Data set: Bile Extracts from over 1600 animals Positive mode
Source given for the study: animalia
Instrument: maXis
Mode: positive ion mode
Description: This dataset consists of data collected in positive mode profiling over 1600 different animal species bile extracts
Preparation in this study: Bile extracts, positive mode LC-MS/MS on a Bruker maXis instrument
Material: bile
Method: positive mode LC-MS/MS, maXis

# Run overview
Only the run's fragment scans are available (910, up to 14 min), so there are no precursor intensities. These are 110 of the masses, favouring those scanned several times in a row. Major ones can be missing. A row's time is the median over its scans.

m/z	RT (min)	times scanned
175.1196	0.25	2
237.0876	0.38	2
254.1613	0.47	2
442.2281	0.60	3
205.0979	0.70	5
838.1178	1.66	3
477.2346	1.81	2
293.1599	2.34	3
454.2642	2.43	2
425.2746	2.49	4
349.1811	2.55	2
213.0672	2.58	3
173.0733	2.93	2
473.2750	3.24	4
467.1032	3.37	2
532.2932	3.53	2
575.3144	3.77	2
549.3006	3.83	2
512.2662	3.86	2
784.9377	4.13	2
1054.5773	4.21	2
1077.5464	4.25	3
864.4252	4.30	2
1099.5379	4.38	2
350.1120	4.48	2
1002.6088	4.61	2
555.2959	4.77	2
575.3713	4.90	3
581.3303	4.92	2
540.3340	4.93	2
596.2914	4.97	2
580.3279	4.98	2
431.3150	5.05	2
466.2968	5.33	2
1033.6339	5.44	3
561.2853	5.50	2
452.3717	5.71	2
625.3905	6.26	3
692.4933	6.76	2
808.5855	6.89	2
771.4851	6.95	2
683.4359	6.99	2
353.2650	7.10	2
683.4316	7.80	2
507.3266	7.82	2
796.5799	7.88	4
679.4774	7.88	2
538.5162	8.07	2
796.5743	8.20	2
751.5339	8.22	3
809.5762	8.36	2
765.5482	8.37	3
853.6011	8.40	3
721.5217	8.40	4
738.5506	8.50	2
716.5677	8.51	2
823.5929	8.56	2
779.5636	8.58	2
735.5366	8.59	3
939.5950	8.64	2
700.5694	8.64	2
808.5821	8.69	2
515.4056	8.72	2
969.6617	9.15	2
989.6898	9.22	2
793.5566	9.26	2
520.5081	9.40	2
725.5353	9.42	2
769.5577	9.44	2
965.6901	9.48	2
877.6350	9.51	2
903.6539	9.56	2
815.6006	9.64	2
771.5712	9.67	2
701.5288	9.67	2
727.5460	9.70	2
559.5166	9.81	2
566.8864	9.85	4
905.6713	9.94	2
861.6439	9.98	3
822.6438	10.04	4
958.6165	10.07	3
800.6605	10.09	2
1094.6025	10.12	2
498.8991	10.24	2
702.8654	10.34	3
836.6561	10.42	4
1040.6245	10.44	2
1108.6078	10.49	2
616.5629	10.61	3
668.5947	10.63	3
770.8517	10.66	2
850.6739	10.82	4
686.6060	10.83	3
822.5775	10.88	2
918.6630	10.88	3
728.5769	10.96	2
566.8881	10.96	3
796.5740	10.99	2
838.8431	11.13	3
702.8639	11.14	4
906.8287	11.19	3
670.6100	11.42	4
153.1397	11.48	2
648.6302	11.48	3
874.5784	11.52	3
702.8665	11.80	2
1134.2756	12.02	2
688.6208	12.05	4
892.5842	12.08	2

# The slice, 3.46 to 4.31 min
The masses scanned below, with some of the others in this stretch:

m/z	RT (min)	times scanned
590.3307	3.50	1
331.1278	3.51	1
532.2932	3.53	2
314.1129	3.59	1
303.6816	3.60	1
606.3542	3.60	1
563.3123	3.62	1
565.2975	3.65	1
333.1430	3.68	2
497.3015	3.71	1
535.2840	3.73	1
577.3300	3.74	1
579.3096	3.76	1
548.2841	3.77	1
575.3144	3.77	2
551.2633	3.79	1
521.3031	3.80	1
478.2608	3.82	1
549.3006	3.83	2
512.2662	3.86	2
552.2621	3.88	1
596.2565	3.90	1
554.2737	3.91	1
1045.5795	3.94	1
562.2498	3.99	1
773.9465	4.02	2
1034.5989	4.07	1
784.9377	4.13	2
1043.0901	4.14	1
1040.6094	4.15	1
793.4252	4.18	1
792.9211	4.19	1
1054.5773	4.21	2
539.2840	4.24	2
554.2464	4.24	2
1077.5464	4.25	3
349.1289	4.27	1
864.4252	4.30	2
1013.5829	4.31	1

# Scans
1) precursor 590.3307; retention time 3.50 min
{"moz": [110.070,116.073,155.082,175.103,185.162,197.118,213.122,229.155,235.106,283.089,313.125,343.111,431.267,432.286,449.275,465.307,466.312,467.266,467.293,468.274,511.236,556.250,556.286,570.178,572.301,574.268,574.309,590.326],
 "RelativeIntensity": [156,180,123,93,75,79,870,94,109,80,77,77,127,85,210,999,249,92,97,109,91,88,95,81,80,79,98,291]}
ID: Not annotated.

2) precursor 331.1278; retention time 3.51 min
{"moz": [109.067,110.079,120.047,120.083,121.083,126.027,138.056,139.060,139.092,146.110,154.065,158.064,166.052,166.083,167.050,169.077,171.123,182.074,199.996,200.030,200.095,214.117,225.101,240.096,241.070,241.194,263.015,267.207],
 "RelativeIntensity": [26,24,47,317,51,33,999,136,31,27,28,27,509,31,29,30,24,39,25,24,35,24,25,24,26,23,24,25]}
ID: C17H19N2O5+; most likely C17H18N2O5 as [M+H]+. No structure assigned. (p = 0.83). Likely class: Carboxylic acids and derivatives.
Candidates for C17H18N2O5 [M+H]+, with the chance of each: 12% O=C(CCCN1C(=O)C=CC1=O)NC(Cc1ccccc1)C(=O)O (in silico) | 88% other
Peaks: 166.052 C8H8NO3+ | 138.056 C7H8NO2+

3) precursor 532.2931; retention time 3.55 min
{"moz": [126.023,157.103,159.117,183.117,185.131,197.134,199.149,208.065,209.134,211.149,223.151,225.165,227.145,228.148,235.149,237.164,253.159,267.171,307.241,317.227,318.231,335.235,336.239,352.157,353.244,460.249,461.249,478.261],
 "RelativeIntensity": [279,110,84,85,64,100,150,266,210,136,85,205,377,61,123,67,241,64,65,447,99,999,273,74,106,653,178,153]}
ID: C26H46NO8S+; most likely C26H45NO8S as [M+H]+. No structure assigned. (p = 0.99). Likely class: Steroids and steroid derivatives.
Candidates for C26H45NO8S [M+H]+, with the chance of each: 4% CC(CCC(=O)NCCS(=O)(=O)O)C1CCC2(O)C3C(O)CC4CC(O)CC(O)C4(C)C3CCC12C | 3% CC(CCC(=O)NCCS(=O)(=O)O)C1CCC2C3C(O)C(O)C4CC(O)CCC4(C)C3CC(O)C12C (in silico) | 3% CC(CCC(=O)NCCS(=O)(=O)O)C1CCC2C3C(O)CC4CC(O)CC(O)C4(C)C3CC(O)C12C (in silico) | 90% other
Peaks: 460.249 C23H40O7S+• | 317.227 C24H29+ | 307.241 C23H31+ | 253.159 C18H21O+ | 237.164 C18H21+ | 235.149 C18H19+ | 227.145 C16H19O+ | 225.165 C17H21+ | 223.151 C14H23S+ | 211.149 C16H19+ | 209.134 C16H17+ | 208.065 C7H14NO4S+ | 199.149 C15H19+ | 197.134 C15H17+ | 183.117 C14H15+ | 159.117 C12H15+ | 157.103 C12H13+ | 126.023 C2H8NO3S+

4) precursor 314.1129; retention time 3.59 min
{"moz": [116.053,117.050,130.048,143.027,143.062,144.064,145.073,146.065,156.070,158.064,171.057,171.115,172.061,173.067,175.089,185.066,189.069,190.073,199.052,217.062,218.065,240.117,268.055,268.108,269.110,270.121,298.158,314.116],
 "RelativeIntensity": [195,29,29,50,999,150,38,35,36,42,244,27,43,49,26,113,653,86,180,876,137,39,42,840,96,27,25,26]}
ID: C16H16N3O4+; most likely C16H15N3O4 as [M+H]+. No structure assigned. (p = 0.93).
Candidates for C16H15N3O4 [M+H]+, with the chance of each: 19% O=C(O)C1CCCN1C(=O)c1ccc(-c2ccccn2)[nH]c1=O | 6% 1-(3-pyrazin-2-yloxybenzoyl)pyrrolidine-2-carboxylic acid, O=C(O)C1CCCN1C(=O)c1cccc(Oc2cnccn2)c1 | 75% other
Peaks: 314.116 C16H16N3O4+ (precursor) | 268.108 C15H14N3O2+ | 217.062 C11H9N2O3+ | 199.052 C11H7N2O2+ | 171.057 C10H7N2O+ | 143.062 C9H7N2+

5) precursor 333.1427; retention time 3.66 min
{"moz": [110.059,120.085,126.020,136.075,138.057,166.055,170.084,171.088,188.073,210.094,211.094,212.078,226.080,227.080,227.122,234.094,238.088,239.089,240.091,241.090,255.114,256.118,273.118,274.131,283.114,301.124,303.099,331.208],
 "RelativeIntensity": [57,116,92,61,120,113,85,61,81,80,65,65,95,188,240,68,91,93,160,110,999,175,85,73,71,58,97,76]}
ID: C17H21N2O5+; most likely C17H20N2O5 as [M+H]+. No structure assigned. (p = 0.78).
Candidates for C17H20N2O5 [M+H]+, with the chance of each: 8% COC(=O)C1C(c2ccc(OC)cc2)c2c([nH][nH]c2=O)CC1(C)O | 6% COC(=O)C1C(c2cccc(OC)c2)c2c([nH][nH]c2=O)CC1(C)O | 86% other
Peaks: 303.099 C15H15N2O5+ | 255.114 C15H15N2O2+ | 240.091 C14H12N2O2+• | 238.088 C15H12NO2+ | 234.094 C16H12NO+ | 227.080 C10H13NO5+• | 126.020 C5H4NO3+

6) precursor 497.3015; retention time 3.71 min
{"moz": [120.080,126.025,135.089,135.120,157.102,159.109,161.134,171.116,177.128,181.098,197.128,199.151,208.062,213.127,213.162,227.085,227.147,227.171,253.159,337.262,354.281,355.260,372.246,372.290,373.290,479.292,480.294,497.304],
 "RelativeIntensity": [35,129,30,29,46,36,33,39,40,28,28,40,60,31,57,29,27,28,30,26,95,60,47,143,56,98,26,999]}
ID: Tentative composition C26H45N2O5S+. (p = 0.79).
Peaks: 497.304 C26H45N2O5S+ (precursor) | 373.290 C20H41N2O2S+ | 372.290 C24H38NO2+ | 355.260 C19H35N2O4+ | 354.281 C24H36NO+ | 337.262 C20H35NO3+• | 227.147 C13H23OS+ | 227.085 C10H15N2O2S+ | 213.162 C11H21N2O2+ | 208.062 C10H10NO4+ | 197.128 C10H17N2O2+ | 181.098 C9H13N2O2+ | 177.128 C12H17O+ | 161.134 C12H17+ | 157.102 C12H13+ | 126.025 C5H6N2S+• | 120.080 C8H10N+

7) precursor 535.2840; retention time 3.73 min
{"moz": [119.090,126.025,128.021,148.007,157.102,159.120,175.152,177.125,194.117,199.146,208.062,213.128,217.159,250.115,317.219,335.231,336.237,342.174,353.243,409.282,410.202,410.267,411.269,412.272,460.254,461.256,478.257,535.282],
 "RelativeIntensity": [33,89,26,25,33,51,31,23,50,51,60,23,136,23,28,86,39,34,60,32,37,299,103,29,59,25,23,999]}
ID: Precursor loses C2H5NO2 to 460.254. By mass alone: 157.102 C12H13+.

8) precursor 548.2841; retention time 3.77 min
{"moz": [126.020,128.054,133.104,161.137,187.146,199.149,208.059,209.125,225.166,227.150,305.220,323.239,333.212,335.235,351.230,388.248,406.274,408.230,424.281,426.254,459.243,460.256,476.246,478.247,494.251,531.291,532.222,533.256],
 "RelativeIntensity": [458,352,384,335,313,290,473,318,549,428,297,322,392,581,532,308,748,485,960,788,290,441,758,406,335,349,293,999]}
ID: Tentative composition C26H46NO9S+. A better scan would help confirm this. (p = 0.71).
Peaks: 531.291 C26H45NO8S+• | 478.247 C22H40NO8S+ | 459.243 C23H39O7S+ | 426.254 C19H40NO7S+ | 424.281 C24H40O6+• | 388.248 C23H34NO4+ | 333.212 C17H33O4S+ | 323.239 C23H31O+ | 225.166 C17H21+ | 209.125 C12H19NS+• | 199.149 C15H19+ | 161.137 C9H21S+ | 133.104 C7H17S+ | 128.054 C6H10NS+ | 126.020 C5H4NO3+

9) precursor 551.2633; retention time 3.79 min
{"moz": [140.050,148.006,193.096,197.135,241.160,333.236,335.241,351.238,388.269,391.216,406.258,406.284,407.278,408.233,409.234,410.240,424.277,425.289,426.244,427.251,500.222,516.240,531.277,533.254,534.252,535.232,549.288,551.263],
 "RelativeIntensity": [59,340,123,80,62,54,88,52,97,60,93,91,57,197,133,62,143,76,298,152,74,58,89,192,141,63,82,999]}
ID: Not annotated.

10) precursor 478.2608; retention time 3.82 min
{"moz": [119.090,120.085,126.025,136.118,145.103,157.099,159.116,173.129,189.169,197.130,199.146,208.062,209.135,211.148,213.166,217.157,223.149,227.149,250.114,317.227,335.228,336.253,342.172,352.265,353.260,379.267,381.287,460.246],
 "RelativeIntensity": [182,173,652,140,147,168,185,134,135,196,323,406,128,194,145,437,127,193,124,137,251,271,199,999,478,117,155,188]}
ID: Tentative composition C26H40NO5S+. (p = 0.54). Likely class: Steroids and steroid derivatives.
Peaks: 353.260 C20H35NO4+• | 352.265 C24H34NO+ | 342.172 C20H24NO4+ | 336.253 C20H34NO3+ | 335.228 C17H35O4S+ | 317.227 C24H29+ | 227.149 C13H23OS+ | 223.149 C17H19+ | 213.166 C16H21+ | 211.148 C16H19+ | 209.135 C16H17+ | 208.062 C10H10NO4+ | 189.169 C11H25S+ | 159.116 C12H15+ | 120.085 C5H14NS+ | 119.090 C6H15S+

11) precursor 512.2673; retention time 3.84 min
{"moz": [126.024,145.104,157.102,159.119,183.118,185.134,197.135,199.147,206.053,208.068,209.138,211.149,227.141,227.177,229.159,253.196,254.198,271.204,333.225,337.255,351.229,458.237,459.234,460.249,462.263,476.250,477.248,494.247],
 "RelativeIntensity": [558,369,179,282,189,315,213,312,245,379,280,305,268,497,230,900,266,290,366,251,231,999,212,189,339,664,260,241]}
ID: Tentative composition C26H42NO7S+. (p = 0.84). Likely class: Steroids and steroid derivatives. A better scan would help confirm this.
Peaks: 476.250 C26H38NO5S+ | 460.249 C23H40O7S+• | 458.237 C26H36NO4S+ | 253.196 C19H25+ | 229.159 C16H21O+ | 211.149 C16H19+ | 185.134 C14H17+ | 183.118 C14H15+ | 157.102 C12H13+ | 145.104 C8H17S+

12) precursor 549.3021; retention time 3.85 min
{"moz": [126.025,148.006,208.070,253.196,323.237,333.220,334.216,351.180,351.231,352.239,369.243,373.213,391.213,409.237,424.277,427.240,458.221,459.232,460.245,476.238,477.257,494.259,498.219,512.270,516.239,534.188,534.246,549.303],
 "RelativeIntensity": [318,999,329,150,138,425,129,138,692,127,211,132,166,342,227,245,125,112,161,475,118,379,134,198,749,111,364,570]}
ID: Tentative composition C28H46NaO9+. Another ion of the same compound would help confirm this.

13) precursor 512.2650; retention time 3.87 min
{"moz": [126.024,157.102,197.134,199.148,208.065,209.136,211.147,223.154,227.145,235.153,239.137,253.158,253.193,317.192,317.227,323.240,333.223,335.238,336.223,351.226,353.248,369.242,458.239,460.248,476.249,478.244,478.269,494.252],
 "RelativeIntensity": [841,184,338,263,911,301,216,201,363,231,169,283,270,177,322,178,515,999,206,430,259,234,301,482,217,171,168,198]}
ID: Tentative composition C26H42NO7S+. (p = 0.86). Likely class: Steroids and steroid derivatives.
Peaks: 478.244 C26H38O6S+• | 476.249 C26H38NO5S+ | 460.248 C23H40O7S+• | 458.239 C26H36NO4S+ | 369.242 C24H33O3+ | 353.248 C24H33O2+ | 336.223 C16H34NO4S+ | 335.238 C24H31O+ | 333.223 C24H29O+ | 317.227 C24H29+ | 317.192 C23H25O+ | 235.153 C15H23S+ | 227.145 C16H19O+ | 209.136 C13H21S+ | 208.065 C7H14NO4S+ | 199.148 C15H19+ | 197.134 C15H17+ | 157.102 C12H13+

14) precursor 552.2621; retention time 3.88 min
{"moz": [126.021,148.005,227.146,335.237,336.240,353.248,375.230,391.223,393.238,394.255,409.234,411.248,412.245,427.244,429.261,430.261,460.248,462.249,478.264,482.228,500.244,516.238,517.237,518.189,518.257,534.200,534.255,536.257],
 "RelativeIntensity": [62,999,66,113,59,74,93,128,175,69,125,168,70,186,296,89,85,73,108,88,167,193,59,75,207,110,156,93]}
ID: Tentative composition C26H43NNaO8S+. A better scan would help confirm this. (p = 0.71).
Peaks: 534.255 C26H41NNaO7S+ | 429.261 C24H38NaO5+ | 427.244 C24H36NaO5+ | 412.245 C23H35NNaO4+ | 411.248 C22H37NO4S+• | 336.240 C16H34NO6+ | 148.005 C2H7NNaO3S+

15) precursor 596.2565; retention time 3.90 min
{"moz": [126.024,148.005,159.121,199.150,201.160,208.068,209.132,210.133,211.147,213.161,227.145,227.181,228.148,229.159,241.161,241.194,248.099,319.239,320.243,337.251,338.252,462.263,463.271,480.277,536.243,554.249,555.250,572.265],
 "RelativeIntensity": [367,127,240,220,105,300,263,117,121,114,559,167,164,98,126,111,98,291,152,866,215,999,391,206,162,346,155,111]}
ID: The ion is C26H46NO10S2+.

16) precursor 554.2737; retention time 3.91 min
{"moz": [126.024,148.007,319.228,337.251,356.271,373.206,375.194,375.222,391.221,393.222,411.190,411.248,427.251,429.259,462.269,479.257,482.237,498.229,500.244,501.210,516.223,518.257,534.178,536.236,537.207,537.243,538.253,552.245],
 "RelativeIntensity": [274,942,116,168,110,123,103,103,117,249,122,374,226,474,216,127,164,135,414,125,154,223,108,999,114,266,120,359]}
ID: C26H45NNaO8S+; most likely C26H45NO8S as [M+Na]+. No structure assigned. (p = 0.98). Likely class: Steroids and steroid derivatives.
Candidates for C26H45NO8S [M+Na]+, with the chance of each: 7% CC(CCC(=O)NCCS(=O)(=O)O)C1CCC2C3C(O)C(O)C4CC(O)CCC4(C)C3CC(O)C12C (in silico) | 4% CC(CCC(=O)NCCS(=O)(=O)O)C1CCC2C3C(O)CC4C(O)C(O)CCC4(C)C3CC(O)C12C | 89% other
Peaks: 429.259 C22H39NO5S+• | 411.248 C22H37NO4S+• | 411.190 C18H30NNaO8+• | 375.222 C19H35O5S+ | 337.251 C22H34NaO+ | 319.228 C20H31O3+ | 148.007 C4H6NO3S+

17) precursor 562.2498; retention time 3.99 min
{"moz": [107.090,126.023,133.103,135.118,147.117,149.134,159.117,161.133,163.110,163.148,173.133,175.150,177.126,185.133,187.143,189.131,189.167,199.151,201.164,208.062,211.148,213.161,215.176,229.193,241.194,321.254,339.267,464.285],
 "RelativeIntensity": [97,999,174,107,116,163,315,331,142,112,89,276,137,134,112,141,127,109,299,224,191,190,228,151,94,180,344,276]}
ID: C26H44NO8S2+; most likely C26H45NO9S2 as [M+H-H2O]+. No structure assigned. (p = 0.76). Likely class: Steroids and steroid derivatives. A better scan would help confirm this.
Candidates for C26H45NO9S2 [M+H-H2O]+, with the chance of each: 29% Taurochenodeoxycholic acid 3-sulfate, CC(CCC(=O)NCCS(=O)(=O)O)C1CCC2C3C(O)CC4CC(OS(=O)(=O)O)CCC4(C)C3CCC12C | 3% Taurochenodeoxycholic acid 7-sulfate, CC(CCC(=O)NCCS(=O)(=O)O)C1CCC2C3C(OS(=O)(=O)O)CC4CC(O)CCC4(C)C3CCC12C | 68% other
Peaks: 464.285 C26H42NO4S+ | 241.194 C18H25+ | 211.148 C16H19+ | 208.062 C10H10NO4+ | 201.164 C15H21+ | 189.167 C11H25S+ | 189.131 C10H21OS+ | 185.133 C14H17+ | 173.133 C13H17+ | 163.148 C12H19+ | 161.133 C12H17+ | 159.117 C12H15+ | 149.134 C11H17+ | 147.117 C11H15+ | 135.118 C10H15+ | 133.103 C10H13+ | 126.023 C2H8NO3S+

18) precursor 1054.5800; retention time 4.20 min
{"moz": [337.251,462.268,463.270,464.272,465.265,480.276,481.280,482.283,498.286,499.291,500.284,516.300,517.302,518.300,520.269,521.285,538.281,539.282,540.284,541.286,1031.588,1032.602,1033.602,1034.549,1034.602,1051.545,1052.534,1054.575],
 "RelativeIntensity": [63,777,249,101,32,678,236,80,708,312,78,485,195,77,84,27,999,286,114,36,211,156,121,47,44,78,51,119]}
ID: The ion is C52H90N2NaO14S2+. What was isolated is the M+1 isotope of that ion. (p = 0.97)

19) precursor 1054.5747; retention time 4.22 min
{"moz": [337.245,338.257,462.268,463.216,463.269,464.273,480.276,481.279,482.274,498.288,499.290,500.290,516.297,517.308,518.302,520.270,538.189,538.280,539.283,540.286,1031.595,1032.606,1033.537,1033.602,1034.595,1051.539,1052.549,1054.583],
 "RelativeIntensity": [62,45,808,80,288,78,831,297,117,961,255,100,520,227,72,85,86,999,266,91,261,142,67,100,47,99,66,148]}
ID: The ion is C52H90N2NaO14S2+. What was isolated is the M+1 isotope of that ion. (p = 0.98)

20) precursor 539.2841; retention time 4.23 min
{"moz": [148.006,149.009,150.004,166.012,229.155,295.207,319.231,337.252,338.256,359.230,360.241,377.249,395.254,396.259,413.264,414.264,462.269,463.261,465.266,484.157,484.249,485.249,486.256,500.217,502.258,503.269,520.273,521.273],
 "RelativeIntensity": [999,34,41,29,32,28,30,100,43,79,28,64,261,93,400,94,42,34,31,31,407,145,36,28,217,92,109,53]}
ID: [M+Na]+ of C26H45NO7S; a weak lead is Taurocholic acid, CC(CCC(=O)NCCS(=O)(=O)O)C1CCC2C3C(O)CC4CC(O)CCC4(C)C3CC(O)C12C or something close to it. (p = 0.63) Likely class: Steroids and steroid derivatives. What was isolated is the M+1 isotope of that ion.

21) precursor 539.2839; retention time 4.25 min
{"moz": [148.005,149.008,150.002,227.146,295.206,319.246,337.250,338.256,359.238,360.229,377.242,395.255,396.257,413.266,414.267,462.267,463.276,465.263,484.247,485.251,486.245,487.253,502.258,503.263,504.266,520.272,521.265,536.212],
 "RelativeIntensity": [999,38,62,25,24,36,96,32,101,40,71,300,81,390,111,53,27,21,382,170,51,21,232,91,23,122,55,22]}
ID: [M+Na]+ of C26H45NO7S; a weak lead is Taurocholic acid, CC(CCC(=O)NCCS(=O)(=O)O)C1CCC2C3C(O)CC4CC(O)CCC4(C)C3CC(O)C12C or something close to it. (p = 0.67) Likely class: Steroids and steroid derivatives. What was isolated is the M+1 isotope of that ion.

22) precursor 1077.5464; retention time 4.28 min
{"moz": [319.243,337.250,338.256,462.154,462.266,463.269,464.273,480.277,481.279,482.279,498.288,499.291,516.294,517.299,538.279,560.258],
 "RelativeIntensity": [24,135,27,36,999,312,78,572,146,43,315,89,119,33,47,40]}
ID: Tentative composition C52H89N2O17S2+. Another ion of the same compound would help confirm this. (p = 0.54).
Peaks: 337.250 C19H33N2O3+

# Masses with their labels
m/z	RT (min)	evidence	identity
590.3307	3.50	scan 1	unknown
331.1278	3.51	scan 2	probably C17H18N2O5 [M+H]+
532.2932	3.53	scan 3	probably C26H45NO8S [M+H]+
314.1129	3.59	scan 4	probably C16H15N3O4 [M+H]+
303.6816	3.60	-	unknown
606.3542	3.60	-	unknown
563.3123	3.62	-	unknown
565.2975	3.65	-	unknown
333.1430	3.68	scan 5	probably C17H20N2O5 [M+H]+
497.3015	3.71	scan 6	tentatively C26H45N2O5S+
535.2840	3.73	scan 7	unknown
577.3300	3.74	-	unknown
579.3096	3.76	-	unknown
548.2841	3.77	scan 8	tentatively C26H46NO9S+
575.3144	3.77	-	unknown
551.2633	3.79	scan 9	unknown
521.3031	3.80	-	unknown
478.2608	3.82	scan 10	tentatively C26H40NO5S+
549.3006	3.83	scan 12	tentatively C28H46NaO9+
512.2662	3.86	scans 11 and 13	tentatively C26H42NO7S+
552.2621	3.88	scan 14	tentatively C26H43NNaO8S+
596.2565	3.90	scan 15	probably C26H46NO10S2+
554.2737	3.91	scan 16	probably C26H45NO8S [M+Na]+
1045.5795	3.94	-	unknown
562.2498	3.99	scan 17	probably C26H45NO9S2 [M+H-H2O]+
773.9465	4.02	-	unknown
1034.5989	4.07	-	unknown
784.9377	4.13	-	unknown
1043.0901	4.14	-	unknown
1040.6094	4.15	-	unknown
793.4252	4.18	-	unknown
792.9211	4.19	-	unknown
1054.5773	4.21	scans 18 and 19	perhaps an isotope peak of C52H90N2NaO14S2+
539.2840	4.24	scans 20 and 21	perhaps an isotope peak of C26H45NNaO7S+
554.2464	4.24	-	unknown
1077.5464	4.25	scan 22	tentatively C52H89N2O17S2+
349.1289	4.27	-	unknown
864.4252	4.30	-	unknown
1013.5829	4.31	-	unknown